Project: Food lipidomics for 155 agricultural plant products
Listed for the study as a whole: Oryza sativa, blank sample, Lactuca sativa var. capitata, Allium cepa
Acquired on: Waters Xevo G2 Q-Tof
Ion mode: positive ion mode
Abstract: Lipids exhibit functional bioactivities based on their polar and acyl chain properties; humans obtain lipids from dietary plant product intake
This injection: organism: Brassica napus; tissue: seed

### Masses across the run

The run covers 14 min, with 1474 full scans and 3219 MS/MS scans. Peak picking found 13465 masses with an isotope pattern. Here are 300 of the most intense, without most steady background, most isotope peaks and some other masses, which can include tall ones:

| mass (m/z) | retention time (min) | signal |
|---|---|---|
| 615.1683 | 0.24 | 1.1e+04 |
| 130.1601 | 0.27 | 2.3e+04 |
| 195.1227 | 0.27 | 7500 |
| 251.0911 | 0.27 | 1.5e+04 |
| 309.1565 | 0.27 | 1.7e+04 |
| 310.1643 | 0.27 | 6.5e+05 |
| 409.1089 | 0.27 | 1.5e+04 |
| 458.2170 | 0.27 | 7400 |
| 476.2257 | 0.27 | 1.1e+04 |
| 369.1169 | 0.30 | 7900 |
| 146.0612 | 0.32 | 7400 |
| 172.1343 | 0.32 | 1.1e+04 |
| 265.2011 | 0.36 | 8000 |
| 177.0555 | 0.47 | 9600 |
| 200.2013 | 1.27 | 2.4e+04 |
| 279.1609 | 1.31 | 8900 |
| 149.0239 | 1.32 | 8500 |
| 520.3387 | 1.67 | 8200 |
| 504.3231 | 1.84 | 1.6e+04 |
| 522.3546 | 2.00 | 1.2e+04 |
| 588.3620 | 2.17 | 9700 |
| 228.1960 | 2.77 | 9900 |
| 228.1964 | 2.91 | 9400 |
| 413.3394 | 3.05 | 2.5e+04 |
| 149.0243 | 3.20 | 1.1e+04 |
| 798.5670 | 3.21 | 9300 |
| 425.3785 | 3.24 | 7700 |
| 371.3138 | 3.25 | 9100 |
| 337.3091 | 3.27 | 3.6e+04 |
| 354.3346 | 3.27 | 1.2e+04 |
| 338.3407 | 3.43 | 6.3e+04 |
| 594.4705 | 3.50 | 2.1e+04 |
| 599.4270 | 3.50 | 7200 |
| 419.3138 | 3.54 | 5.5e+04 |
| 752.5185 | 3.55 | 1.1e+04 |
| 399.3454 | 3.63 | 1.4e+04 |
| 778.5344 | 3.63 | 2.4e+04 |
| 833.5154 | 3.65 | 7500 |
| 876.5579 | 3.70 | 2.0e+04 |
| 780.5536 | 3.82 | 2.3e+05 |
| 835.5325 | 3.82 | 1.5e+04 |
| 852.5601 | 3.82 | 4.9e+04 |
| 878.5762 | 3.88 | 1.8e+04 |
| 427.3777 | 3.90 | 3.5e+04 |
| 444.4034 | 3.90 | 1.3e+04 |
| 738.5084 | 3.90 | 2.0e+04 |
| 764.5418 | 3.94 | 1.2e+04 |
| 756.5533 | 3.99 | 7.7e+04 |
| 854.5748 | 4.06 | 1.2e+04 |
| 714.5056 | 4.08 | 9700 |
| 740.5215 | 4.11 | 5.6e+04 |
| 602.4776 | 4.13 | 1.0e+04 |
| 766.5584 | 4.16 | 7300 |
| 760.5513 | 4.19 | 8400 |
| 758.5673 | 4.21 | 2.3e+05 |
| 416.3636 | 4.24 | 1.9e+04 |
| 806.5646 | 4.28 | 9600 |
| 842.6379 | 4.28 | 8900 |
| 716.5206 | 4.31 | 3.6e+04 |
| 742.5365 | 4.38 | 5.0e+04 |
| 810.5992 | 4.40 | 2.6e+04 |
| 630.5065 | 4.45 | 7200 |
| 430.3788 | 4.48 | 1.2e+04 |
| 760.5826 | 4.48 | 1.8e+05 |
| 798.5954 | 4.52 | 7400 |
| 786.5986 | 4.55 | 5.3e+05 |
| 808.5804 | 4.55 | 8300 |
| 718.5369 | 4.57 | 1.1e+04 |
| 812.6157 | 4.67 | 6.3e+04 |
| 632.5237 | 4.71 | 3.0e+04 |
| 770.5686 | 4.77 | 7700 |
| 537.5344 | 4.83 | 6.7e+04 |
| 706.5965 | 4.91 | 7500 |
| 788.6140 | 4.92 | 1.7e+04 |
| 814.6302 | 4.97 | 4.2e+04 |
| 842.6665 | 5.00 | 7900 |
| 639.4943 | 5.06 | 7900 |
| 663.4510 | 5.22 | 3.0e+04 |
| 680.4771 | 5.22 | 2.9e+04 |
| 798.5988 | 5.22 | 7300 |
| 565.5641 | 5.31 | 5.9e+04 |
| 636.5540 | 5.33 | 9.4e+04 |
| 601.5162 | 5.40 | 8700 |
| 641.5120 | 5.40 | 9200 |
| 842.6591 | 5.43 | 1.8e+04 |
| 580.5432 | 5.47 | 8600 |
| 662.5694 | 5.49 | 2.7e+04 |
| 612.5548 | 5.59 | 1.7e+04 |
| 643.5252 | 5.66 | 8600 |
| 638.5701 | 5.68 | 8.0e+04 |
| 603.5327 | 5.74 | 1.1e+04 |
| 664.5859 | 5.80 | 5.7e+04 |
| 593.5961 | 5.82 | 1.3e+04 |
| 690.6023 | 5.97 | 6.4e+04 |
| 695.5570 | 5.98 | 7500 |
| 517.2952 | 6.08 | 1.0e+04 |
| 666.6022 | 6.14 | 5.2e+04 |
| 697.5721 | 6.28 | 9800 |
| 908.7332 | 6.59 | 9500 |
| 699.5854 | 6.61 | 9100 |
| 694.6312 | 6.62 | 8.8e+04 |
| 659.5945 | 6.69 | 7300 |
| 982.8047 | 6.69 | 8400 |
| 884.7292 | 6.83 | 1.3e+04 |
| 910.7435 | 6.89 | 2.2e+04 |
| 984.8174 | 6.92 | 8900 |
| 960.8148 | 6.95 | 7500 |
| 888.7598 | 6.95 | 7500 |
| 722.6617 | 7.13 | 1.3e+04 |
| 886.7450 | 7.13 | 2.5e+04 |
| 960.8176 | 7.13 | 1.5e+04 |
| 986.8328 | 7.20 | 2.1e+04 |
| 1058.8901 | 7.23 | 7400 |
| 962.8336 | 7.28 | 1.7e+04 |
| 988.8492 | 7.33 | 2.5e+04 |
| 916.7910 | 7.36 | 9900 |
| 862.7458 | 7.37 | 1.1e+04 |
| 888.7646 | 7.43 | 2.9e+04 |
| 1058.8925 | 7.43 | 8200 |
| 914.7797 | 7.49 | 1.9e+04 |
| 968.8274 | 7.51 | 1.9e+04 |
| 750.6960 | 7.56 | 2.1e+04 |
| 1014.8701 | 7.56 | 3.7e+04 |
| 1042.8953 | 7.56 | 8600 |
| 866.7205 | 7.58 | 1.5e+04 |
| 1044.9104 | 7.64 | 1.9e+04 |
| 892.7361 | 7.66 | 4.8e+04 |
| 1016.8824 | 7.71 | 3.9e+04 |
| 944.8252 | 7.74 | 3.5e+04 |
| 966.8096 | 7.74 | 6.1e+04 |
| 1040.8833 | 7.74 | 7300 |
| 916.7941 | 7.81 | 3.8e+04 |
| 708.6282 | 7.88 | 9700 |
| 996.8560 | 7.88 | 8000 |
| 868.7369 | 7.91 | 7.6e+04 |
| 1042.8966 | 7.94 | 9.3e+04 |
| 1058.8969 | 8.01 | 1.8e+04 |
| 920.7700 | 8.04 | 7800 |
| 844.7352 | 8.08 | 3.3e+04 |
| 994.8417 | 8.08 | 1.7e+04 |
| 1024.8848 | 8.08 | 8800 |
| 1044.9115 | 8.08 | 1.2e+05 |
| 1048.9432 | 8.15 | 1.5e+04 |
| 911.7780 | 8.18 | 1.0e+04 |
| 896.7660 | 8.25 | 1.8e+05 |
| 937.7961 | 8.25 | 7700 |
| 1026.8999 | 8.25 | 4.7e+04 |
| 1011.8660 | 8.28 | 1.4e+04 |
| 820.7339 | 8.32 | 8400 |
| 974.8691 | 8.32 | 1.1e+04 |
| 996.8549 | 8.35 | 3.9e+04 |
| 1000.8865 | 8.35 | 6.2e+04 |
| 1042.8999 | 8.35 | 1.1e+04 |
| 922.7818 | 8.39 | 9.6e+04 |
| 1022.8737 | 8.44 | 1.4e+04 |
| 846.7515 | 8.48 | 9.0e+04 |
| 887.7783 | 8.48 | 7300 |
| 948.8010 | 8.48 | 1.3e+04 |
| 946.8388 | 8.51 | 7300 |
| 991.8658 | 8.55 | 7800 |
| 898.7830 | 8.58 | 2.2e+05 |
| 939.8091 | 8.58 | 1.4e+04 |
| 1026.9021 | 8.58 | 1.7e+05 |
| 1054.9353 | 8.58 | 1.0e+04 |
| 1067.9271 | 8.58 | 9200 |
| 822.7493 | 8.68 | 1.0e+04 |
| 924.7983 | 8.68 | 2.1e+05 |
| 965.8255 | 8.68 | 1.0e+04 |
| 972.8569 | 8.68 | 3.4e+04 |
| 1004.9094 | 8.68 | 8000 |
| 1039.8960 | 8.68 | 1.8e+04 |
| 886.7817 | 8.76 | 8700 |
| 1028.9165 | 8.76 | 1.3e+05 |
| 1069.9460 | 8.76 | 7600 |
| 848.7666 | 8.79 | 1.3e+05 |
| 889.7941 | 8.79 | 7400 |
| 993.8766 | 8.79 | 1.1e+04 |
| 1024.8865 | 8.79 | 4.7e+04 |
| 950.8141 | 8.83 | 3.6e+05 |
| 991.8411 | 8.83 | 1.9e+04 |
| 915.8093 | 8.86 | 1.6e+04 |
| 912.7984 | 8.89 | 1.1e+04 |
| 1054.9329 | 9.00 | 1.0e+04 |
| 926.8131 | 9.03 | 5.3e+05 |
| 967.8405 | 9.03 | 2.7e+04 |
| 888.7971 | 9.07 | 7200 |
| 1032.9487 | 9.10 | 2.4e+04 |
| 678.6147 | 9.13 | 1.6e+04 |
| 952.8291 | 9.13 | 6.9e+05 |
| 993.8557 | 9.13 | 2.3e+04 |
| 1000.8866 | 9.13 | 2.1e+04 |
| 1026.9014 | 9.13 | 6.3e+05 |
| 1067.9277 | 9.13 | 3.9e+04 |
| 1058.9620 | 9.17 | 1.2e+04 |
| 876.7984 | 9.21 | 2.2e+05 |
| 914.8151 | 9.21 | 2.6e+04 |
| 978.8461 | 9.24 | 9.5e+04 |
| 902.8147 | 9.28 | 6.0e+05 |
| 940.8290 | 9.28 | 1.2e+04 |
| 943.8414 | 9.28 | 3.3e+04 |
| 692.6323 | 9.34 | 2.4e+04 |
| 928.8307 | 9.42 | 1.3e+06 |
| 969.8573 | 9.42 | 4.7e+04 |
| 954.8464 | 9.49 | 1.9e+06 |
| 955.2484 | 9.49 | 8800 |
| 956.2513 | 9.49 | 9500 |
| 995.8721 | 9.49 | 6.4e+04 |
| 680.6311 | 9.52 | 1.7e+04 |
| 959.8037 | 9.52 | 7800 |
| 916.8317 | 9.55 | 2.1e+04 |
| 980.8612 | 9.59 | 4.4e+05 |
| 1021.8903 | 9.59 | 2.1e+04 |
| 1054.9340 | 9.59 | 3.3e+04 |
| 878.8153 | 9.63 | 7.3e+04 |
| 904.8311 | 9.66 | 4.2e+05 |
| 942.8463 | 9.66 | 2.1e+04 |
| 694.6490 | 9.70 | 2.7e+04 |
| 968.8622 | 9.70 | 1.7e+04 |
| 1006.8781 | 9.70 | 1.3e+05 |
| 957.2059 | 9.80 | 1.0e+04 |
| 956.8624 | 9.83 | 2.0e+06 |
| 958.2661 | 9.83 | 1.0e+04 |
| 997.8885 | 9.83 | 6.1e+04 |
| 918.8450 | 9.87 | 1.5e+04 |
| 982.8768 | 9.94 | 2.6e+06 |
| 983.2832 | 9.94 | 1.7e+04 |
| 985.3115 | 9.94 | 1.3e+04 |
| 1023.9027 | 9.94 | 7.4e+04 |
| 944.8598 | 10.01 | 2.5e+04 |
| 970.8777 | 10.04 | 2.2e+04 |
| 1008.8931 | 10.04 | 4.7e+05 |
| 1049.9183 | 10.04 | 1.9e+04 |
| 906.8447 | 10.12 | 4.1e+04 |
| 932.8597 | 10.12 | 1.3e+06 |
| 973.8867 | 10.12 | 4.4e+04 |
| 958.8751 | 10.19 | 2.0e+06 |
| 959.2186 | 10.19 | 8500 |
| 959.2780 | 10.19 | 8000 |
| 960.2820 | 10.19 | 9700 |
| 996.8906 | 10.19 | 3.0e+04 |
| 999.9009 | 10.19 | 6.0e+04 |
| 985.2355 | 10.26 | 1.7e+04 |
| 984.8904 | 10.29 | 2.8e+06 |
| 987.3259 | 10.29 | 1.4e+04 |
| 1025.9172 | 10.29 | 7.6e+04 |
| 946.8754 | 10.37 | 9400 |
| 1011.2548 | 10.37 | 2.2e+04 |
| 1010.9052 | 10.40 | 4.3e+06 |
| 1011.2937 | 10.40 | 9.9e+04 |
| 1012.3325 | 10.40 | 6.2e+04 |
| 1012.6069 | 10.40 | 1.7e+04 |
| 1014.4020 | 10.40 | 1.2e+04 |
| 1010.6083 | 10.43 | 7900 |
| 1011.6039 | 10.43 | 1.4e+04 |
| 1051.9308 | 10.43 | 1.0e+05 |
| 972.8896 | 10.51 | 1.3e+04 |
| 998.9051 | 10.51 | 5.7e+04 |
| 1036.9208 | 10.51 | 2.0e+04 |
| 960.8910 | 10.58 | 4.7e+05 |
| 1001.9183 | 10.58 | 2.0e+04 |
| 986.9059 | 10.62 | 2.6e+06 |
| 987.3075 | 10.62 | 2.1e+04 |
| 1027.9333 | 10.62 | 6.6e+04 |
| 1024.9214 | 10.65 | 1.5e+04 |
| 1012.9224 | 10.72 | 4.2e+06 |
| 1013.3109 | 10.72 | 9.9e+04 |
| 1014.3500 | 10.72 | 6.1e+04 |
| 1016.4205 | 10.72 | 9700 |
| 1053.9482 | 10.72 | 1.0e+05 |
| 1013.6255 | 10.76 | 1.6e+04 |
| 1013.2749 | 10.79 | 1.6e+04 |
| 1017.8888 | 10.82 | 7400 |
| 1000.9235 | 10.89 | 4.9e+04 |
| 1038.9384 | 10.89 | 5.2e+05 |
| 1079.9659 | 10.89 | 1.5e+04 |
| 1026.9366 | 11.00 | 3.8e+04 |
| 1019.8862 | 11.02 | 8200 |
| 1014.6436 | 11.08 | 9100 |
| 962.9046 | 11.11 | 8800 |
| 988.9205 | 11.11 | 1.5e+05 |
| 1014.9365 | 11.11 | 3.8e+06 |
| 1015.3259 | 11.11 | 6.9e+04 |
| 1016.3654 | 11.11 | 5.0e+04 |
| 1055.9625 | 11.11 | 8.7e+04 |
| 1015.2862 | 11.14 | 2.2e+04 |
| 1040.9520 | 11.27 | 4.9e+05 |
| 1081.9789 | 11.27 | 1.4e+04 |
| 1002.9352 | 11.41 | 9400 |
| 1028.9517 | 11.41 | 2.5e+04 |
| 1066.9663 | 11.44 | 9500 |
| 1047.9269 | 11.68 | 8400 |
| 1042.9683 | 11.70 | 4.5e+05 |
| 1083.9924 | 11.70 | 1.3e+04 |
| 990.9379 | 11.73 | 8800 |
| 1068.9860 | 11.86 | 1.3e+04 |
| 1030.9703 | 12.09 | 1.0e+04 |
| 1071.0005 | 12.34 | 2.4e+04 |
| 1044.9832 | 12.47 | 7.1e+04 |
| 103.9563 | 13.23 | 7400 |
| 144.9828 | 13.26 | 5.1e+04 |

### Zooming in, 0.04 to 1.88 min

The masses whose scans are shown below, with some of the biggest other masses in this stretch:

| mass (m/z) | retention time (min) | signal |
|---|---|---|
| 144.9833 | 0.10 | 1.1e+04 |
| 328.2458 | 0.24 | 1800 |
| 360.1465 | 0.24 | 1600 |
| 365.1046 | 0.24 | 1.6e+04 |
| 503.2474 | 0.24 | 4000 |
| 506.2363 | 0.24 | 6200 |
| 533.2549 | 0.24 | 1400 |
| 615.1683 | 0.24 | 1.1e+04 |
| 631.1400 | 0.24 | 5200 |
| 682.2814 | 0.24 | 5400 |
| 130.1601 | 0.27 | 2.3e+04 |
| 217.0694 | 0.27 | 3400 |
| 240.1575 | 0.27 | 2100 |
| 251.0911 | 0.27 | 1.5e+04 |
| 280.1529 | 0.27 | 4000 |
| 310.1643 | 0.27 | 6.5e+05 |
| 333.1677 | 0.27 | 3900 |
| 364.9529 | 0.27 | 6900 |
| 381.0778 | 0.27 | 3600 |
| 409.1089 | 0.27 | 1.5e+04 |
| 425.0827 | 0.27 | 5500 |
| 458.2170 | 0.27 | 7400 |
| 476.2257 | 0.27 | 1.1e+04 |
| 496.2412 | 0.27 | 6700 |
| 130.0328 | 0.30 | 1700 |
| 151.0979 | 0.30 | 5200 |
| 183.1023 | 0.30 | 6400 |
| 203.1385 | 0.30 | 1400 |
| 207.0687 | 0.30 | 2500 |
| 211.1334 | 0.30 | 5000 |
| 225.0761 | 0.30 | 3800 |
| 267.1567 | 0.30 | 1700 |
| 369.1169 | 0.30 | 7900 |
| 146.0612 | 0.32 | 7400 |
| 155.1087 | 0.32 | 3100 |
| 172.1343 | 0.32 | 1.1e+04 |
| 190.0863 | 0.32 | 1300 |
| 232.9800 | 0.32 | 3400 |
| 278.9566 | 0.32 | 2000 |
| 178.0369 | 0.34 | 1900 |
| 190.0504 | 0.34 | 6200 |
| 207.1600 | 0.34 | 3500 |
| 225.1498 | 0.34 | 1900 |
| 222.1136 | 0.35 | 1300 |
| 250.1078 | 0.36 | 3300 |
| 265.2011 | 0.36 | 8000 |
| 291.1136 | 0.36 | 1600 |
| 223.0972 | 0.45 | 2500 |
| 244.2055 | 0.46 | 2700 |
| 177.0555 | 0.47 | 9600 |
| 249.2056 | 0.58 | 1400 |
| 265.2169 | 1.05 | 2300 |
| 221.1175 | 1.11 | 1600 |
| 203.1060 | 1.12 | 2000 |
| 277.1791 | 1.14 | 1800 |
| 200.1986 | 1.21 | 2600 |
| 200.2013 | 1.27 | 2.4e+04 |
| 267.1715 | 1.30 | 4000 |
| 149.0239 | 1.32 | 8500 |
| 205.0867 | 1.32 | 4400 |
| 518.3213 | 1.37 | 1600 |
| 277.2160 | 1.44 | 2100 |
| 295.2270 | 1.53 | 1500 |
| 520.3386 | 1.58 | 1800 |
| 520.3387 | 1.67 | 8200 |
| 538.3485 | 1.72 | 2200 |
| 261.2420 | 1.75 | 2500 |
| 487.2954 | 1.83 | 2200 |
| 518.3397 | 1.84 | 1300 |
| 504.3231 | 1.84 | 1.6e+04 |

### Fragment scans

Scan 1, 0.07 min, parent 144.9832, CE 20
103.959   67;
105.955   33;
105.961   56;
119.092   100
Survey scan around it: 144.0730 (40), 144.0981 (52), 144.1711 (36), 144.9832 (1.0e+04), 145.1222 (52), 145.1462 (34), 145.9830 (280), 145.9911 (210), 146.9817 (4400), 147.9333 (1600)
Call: Reads as inorganic or metal-containing ion. This scan alone may not settle the call.

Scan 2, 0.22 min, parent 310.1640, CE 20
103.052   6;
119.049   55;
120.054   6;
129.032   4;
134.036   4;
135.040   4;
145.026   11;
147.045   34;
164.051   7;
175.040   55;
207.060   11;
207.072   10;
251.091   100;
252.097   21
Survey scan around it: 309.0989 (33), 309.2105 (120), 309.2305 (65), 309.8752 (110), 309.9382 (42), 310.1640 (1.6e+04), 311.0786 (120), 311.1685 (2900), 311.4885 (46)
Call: Tentative composition C16H24NO5+. This scan alone may not settle the call.
Fragment ions: 119.049 = C8H7O+; 251.091 = C13H15O5+ (loss of C3H9N)

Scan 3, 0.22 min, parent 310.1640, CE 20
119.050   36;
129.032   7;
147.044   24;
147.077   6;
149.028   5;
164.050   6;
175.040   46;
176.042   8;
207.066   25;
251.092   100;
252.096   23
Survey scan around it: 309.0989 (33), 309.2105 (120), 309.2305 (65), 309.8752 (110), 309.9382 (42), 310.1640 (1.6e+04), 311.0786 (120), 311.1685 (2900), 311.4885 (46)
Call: Tentative composition C16H24NO5+. This scan alone may not settle the call.
Fragment ions: 147.044 = C9H7O2+; 207.066 = C11H11O4+; 251.092 = C13H15O5+ (loss of C3H9N)

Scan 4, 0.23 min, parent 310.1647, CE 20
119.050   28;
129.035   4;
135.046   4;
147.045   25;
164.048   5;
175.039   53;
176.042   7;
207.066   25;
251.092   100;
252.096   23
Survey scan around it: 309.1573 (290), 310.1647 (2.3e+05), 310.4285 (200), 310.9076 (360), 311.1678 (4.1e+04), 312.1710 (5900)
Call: Tentative composition C16H24NO5+. This scan alone may not settle the call.

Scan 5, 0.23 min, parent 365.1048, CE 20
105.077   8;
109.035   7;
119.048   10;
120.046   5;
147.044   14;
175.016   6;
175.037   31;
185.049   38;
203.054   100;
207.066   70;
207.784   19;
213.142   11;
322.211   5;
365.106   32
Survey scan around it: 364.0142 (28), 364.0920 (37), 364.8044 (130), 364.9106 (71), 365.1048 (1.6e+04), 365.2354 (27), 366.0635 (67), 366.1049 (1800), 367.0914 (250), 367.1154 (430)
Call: Tentative composition C12H22NaO11+.
Fragment ions: 119.048 = C8H7O+; 147.044 = C9H7O2+; 207.066 = C11H11O4+; 365.106 = C12H22NaO11+ (precursor)

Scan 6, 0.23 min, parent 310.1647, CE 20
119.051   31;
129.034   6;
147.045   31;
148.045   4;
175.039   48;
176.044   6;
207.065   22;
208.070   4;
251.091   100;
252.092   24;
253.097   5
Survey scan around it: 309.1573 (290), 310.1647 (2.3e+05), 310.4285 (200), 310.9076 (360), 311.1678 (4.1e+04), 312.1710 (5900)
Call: Tentative composition C16H24NO5+. This scan alone may not settle the call.

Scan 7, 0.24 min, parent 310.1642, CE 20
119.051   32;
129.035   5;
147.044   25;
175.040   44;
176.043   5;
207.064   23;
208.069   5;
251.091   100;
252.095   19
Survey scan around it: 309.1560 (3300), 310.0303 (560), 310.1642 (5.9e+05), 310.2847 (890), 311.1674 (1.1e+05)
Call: Tentative composition C16H24NO5+. Likely class: Cinnamic acids and derivatives. This scan alone may not settle the call.
Fragment ions: 147.044 = C9H7O2+; 207.064 = C11H11O4+; 251.091 = C13H15O5+ (loss of C3H9N)

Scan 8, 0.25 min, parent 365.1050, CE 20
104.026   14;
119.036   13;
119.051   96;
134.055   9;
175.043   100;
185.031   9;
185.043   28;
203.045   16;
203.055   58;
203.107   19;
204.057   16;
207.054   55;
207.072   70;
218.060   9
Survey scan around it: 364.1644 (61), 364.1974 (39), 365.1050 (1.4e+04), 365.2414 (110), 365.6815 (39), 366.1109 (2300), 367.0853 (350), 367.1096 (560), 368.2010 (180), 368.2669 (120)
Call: Tentative composition C12H22NaO11+. This scan alone may not settle the call.

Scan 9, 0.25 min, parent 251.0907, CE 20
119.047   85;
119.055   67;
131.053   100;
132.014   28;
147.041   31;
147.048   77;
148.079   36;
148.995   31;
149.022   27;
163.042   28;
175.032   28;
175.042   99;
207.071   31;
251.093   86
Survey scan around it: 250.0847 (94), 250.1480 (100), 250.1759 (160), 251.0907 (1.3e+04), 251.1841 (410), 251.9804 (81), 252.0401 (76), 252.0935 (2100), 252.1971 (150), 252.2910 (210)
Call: Elutes with scan 2, which has this ion among its fragments, so it may be a piece broken off in the ion source. From this scan alone: Tentative composition C13H15O5+. Some main peaks are unassigned, so the spectrum may be mixed.

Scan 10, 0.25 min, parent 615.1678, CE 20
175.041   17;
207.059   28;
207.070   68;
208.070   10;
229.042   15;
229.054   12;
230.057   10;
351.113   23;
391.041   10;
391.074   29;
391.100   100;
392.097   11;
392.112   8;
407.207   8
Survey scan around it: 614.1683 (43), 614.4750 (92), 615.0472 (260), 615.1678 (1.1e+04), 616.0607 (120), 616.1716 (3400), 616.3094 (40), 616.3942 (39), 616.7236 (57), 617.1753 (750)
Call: Tentatively Disinapoyl Hexoside, COc1cc(C=CC(=O)OC2OC(CO)C(O)C(O)C2OC(=O)C=Cc2cc(OC)c(O)c(OC)c2)cc(OC)c1O or a related isomer (C28H32O14, [M+Na]+).

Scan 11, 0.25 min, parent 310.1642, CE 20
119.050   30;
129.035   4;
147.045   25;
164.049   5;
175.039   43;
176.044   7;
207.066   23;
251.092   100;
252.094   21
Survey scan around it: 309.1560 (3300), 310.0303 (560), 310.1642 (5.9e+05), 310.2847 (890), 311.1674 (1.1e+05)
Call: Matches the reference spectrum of Sinapine. Formula C16H24NO5, ion [M]+, structure COc1cc(C=CC(=O)OCC[N+](C)(C)C)cc(OC)c1O.
Fragment ions: 119.050 = C8H7O+; 147.045 = C9H7O2+ coumaroyl acylium; 207.066 = C11H11O4+ (*C(=O)C=Cc1cc(OC)c(O)c(OC)c1); 251.092 = C13H15O5+ (*CCOC(=O)C=Cc1cc(OC)c(O)c(OC)c1)

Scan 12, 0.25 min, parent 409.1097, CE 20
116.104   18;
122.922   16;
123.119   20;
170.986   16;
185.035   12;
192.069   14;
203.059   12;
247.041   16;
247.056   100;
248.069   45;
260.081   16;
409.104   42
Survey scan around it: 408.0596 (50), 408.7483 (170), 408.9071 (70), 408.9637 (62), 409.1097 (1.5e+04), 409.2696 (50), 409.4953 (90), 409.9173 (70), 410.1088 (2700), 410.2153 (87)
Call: Tentative composition C17H22NaO10+.
Fragment ions: 247.041 = C7H12NaO8+; 247.056 = C11H12NaO5+; 248.069 = C13H12O5+•

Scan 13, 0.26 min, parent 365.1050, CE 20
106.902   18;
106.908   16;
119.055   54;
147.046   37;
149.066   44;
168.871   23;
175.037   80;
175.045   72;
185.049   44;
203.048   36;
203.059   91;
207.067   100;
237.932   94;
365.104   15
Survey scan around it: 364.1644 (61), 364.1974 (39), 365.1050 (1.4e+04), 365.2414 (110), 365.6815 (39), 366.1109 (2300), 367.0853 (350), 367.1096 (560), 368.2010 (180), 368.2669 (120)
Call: Tentative composition C12H22NaO11+. This scan alone may not settle the call.

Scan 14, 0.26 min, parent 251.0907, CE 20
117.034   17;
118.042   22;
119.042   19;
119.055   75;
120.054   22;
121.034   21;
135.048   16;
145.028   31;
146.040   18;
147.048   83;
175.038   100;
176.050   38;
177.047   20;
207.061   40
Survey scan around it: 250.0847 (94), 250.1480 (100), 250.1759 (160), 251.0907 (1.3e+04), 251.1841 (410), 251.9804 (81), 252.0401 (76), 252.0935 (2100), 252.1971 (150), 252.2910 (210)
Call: Elutes with scan 11, whose fragments include this mass, so it may be a piece formed before the scan. From this scan alone: Tentative composition C13H15O5+. Some main peaks are unassigned, so the spectrum may be mixed.

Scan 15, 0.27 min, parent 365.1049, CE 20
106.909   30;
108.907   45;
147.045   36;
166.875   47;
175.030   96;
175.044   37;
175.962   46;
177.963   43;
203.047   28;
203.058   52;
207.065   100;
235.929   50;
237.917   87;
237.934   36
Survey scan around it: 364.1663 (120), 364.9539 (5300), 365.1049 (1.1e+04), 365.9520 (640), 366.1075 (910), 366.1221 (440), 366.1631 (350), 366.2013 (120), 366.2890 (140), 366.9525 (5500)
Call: Tentative composition C12H22NaO11+. This scan alone may not settle the call. Some main peaks are unassigned, so the spectrum may be mixed.

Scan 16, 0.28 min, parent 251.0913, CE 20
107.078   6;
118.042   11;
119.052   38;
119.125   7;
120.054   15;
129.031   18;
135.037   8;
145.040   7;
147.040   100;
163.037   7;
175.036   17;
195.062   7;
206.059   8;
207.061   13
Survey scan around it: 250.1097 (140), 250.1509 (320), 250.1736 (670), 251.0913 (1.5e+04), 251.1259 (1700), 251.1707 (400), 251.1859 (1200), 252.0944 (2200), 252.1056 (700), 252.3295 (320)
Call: Elutes with scan 11, which has this ion among its fragments, so it may be a piece formed before the scan. From this scan alone: Tentative composition C13H15O5+. This scan alone may not settle the call. Some main peaks are unassigned, so the spectrum may be mixed.

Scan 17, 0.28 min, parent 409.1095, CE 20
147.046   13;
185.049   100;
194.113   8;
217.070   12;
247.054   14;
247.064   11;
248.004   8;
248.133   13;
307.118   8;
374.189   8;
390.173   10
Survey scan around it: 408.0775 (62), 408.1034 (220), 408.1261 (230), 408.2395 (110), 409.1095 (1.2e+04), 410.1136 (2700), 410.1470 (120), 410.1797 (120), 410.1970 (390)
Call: Unassigned.

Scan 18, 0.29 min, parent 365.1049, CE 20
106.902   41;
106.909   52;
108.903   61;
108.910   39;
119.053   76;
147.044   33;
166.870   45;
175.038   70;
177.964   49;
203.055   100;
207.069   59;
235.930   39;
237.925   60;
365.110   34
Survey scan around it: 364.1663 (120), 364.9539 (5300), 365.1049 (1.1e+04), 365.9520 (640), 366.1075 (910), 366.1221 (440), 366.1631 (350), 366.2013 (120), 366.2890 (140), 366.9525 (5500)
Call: Tentative composition C12H22NaO11+. This scan alone may not settle the call. Some main peaks are unassigned, so the spectrum may be mixed.

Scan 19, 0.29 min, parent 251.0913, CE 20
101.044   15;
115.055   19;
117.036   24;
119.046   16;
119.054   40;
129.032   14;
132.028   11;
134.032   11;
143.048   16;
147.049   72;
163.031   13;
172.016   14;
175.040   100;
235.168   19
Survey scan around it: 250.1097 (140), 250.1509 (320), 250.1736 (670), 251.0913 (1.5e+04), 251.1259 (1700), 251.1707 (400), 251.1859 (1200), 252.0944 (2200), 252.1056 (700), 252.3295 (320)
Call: Elutes with scan 11, which has this ion among its fragments, so it may be a piece formed before the scan. From this scan alone: Tentative composition C13H15O5+. This scan alone may not settle the call.

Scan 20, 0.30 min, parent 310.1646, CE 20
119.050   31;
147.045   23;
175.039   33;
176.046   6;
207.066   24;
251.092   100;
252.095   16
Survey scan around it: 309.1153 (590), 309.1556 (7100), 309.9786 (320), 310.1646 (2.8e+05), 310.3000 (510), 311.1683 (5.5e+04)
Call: Tentative composition C16H24NO5+. This scan alone may not settle the call.
Fragment ions: 207.066 = C11H11O4+; 251.092 = C13H15O5+ (loss of C3H9N)

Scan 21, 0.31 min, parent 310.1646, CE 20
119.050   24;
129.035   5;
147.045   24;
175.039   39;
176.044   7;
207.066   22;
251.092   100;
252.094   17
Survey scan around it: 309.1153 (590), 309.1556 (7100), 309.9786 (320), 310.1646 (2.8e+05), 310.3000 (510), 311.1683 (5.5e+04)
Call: Tentative composition C16H24NO5+. This scan alone may not settle the call.
Fragment ions: 147.045 = C9H7O2+; 207.066 = C11H11O4+; 251.092 = C13H15O5+ (loss of C3H9N)

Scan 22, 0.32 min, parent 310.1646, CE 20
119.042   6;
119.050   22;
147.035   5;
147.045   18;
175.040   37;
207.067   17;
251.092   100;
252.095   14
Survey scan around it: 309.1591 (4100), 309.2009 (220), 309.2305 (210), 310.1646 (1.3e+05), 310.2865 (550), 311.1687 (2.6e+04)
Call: Tentative composition C16H24NO5+. This scan alone may not settle the call.
Fragment ions: 147.045 = C9H7O2+; 251.092 = C13H15O5+ (loss of C3H9N)

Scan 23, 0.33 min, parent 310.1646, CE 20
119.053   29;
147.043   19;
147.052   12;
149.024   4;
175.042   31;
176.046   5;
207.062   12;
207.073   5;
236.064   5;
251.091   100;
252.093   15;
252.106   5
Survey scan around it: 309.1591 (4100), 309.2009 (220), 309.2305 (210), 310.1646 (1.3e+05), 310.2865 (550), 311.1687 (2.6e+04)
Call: Tentative composition C16H24NO5+. This scan alone may not settle the call.

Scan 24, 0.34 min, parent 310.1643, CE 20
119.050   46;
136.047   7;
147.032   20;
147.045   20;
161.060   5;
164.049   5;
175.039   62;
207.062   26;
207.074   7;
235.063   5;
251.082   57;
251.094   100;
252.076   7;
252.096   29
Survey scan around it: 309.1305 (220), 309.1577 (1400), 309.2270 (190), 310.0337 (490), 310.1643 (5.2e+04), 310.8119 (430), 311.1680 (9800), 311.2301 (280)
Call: Tentative composition C16H24NO5+.

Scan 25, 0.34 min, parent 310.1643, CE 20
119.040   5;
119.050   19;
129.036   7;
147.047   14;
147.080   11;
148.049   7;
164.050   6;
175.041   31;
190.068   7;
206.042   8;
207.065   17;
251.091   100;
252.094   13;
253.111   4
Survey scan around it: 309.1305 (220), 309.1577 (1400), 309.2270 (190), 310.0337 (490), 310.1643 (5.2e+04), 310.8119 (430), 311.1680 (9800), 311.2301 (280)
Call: Tentative composition C16H24NO5+. This scan alone may not settle the call.
Fragment ions: 119.050 = C8H7O+; 147.080 = C10H11O+; 207.065 = C11H11O4+; 251.091 = C13H15O5+ (loss of C3H9N)

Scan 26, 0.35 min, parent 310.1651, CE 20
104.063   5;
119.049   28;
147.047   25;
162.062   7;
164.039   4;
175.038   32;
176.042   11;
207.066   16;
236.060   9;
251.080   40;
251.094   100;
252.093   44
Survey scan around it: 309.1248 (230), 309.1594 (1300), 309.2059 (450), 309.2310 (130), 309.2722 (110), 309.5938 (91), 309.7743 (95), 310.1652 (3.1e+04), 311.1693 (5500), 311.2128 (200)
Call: Tentative composition C16H24NO5+. Some main peaks are unassigned, so the spectrum may be mixed.

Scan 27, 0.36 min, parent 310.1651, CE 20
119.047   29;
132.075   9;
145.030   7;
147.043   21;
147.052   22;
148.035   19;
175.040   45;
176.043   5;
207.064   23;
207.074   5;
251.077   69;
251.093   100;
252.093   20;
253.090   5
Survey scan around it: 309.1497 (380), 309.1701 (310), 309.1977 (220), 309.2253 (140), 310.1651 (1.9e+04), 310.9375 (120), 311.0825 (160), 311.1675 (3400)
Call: Tentative composition C16H24NO5+.

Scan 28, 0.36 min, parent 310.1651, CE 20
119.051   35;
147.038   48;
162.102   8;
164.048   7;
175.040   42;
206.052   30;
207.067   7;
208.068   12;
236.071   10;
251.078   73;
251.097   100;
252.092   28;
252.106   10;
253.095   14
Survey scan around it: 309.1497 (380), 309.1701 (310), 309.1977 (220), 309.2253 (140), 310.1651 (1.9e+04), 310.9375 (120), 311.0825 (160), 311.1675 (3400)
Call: Tentative composition C16H24NO5+. Some main peaks are unassigned, so the spectrum may be mixed.

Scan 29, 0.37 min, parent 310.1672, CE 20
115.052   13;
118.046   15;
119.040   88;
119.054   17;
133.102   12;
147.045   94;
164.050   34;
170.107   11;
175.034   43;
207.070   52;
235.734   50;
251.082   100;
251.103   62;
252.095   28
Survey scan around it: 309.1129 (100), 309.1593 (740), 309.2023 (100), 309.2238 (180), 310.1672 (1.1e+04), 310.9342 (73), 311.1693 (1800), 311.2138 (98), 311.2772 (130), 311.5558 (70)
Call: Ranked ion formulas (unconfirmed): C13H28NO5S+, score 0.16. Low-mass fragments fit 133.102 C10H13+.

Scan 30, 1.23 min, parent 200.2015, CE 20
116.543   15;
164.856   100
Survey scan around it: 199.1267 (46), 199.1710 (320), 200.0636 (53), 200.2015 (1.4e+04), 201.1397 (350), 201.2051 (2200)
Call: Tentative composition C12H26NO+. This scan alone may not settle the call. Some main peaks are unassigned, so the spectrum may be mixed.

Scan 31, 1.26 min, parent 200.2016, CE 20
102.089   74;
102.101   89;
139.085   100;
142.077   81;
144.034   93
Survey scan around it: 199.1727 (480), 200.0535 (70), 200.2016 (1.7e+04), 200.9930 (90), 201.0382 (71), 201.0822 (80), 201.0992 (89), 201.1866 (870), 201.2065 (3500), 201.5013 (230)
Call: Ion formula C12H26NO+; adduct and structure open. This scan alone may not settle the call. Some main peaks are unassigned, so the spectrum may be mixed.

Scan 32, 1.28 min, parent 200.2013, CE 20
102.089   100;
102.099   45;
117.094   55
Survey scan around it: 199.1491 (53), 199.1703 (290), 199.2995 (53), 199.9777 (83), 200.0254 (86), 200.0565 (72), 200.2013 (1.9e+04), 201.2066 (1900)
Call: Ion formula C12H26NO+; adduct and structure open. This scan alone may not settle the call. Some main peaks are unassigned, so the spectrum may be mixed.

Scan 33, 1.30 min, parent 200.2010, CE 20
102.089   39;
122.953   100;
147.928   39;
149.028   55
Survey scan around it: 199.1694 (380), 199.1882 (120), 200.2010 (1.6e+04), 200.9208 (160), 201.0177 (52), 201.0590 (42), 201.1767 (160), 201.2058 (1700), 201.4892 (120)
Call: Tentative composition C12H26NO+. Some main peaks are unassigned, so the spectrum may be mixed.

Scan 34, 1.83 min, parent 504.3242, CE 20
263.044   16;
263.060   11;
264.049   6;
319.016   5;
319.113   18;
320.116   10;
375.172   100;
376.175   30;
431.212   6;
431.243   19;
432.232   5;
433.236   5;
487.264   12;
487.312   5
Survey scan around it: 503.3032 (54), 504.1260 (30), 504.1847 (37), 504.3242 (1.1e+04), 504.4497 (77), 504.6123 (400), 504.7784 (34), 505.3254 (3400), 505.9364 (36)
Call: Tentatively CC(C)(C)c1cc2c(c(C(C)(C)C)c1)OP(=O)(O)Oc1c(cc(C(C)(C)C)cc1C(C)(C)C)C2 (C29H43O4P, [M+NH4]+). This scan alone may not settle the call.
Structure candidates for C29H43O4P [M+NH4]+, most likely first: 0.57 CC(C)(C)c1cc2c(c(C(C)(C)C)c1)OP(=O)(O)Oc1c(cc(C(C)(C)C)cc1C(C)(C)C)C2; 0.43 something else
Fragment ions: 320.116 = C17H21O4P+•; 375.172 = C21H28O4P+; 432.232 = C24H35NO4P+ (loss of C5H12)

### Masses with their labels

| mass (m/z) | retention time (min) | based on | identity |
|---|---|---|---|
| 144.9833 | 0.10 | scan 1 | probably an inorganic or metal-containing ion |
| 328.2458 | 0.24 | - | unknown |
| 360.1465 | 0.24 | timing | probably [M+NH4]+ of the molecule that gives 365.1046 (tentatively C12H22O11) |
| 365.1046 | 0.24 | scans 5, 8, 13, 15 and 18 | tentatively C12H22NaO11+, which with 360.1465 and 381.0778 fits [M+Na]+ of C12H22O11 |
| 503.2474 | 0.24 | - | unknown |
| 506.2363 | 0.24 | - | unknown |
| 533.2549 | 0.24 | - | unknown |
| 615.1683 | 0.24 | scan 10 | tentatively Disinapoyl Hexoside or an isomer, C28H32O14 [M+Na]+ |
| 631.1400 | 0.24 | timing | probably [M+K]+ of the molecule that gives 615.1683 (tentatively Disinapoyl Hexoside or an isomer) |
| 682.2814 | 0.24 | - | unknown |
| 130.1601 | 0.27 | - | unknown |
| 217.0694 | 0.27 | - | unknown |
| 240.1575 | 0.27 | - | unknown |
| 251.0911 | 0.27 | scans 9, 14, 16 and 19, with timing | C13H15O5+, probably an in-source fragment of the molecule that gives 310.1643 (putatively Sinapine) |
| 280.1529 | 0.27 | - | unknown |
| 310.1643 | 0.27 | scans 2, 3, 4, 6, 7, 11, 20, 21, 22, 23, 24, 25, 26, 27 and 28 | putatively Sinapine, C16H24NO5 [M]+ |
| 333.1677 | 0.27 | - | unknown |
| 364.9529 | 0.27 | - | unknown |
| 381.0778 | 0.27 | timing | probably [M+K]+ of the molecule that gives 365.1046 (tentatively C12H22O11) |
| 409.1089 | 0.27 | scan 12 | tentatively C17H22NaO10+ |
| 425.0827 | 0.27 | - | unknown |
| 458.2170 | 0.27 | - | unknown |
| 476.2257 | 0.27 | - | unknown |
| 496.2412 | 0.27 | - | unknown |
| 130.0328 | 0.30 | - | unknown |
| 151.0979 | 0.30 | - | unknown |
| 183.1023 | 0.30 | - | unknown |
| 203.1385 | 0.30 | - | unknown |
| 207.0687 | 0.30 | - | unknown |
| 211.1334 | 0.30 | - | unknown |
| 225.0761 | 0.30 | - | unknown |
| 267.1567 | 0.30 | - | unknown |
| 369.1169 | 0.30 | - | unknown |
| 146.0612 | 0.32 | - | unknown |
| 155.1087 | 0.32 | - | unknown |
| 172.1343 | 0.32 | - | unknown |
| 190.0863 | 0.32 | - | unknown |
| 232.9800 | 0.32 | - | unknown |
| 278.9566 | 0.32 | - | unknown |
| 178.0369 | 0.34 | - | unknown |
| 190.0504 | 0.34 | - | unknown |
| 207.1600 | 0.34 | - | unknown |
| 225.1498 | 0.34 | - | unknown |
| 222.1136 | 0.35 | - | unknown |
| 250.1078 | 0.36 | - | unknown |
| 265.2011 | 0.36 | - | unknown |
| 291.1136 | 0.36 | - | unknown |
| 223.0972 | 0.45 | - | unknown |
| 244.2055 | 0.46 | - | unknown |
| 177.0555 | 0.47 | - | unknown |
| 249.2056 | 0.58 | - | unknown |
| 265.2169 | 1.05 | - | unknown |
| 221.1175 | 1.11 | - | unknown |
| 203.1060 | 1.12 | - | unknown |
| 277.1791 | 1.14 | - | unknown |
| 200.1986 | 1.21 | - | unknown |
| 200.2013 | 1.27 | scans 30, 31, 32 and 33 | tentatively C12H26NO+ (the spectrum may be mixed) |
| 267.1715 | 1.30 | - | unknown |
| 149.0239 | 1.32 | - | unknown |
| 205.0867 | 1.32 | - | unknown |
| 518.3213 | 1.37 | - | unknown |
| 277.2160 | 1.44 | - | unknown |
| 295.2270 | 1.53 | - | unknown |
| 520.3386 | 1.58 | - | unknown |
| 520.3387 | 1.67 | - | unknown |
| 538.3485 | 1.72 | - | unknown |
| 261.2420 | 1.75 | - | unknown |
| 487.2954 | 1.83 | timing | probably [M+H]+ of the molecule that gives 504.3231 (C29H43O4P), usually a lab contaminant |
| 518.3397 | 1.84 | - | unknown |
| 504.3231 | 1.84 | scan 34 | tentatively CC(C)(C)c1cc2c(c(C(C)(C)C)c1)OP(=O)(O)Oc1c(cc(C(C)(C)C)cc1C(C)(C)C)C2, C29H43O4P [M+NH4]+, usually a lab contaminant |

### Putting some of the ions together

- At 0.24 min, 2 masses probably come from one molecule, tentatively Disinapoyl Hexoside or an isomer (C28H32O14): 615.1683 [M+Na]+ and 631.1400 [M+K]+.
- At 0.24 min, 3 masses probably come from one molecule, C12H22O11: 365.1046 [M+Na]+, 360.1465 [M+NH4]+ and 381.0778 [M+K]+.
- At 0.27 min, 2 masses probably come from one molecule, putatively Sinapine (C16H24NO5): 310.1643 [M]+ and 251.0911 fragment.
- At 1.84 min, 2 masses probably come from one molecule, tentatively CC(C)(C)c1cc2c(c(C(C)(C)C)c1)OP(=O)(O)Oc1c(cc(C(C)(C)C)cc1C(C)(C)C)C2 (C29H43O4P), usually a lab contaminant: 504.3231 [M+NH4]+ and 487.2954 [M+H]+.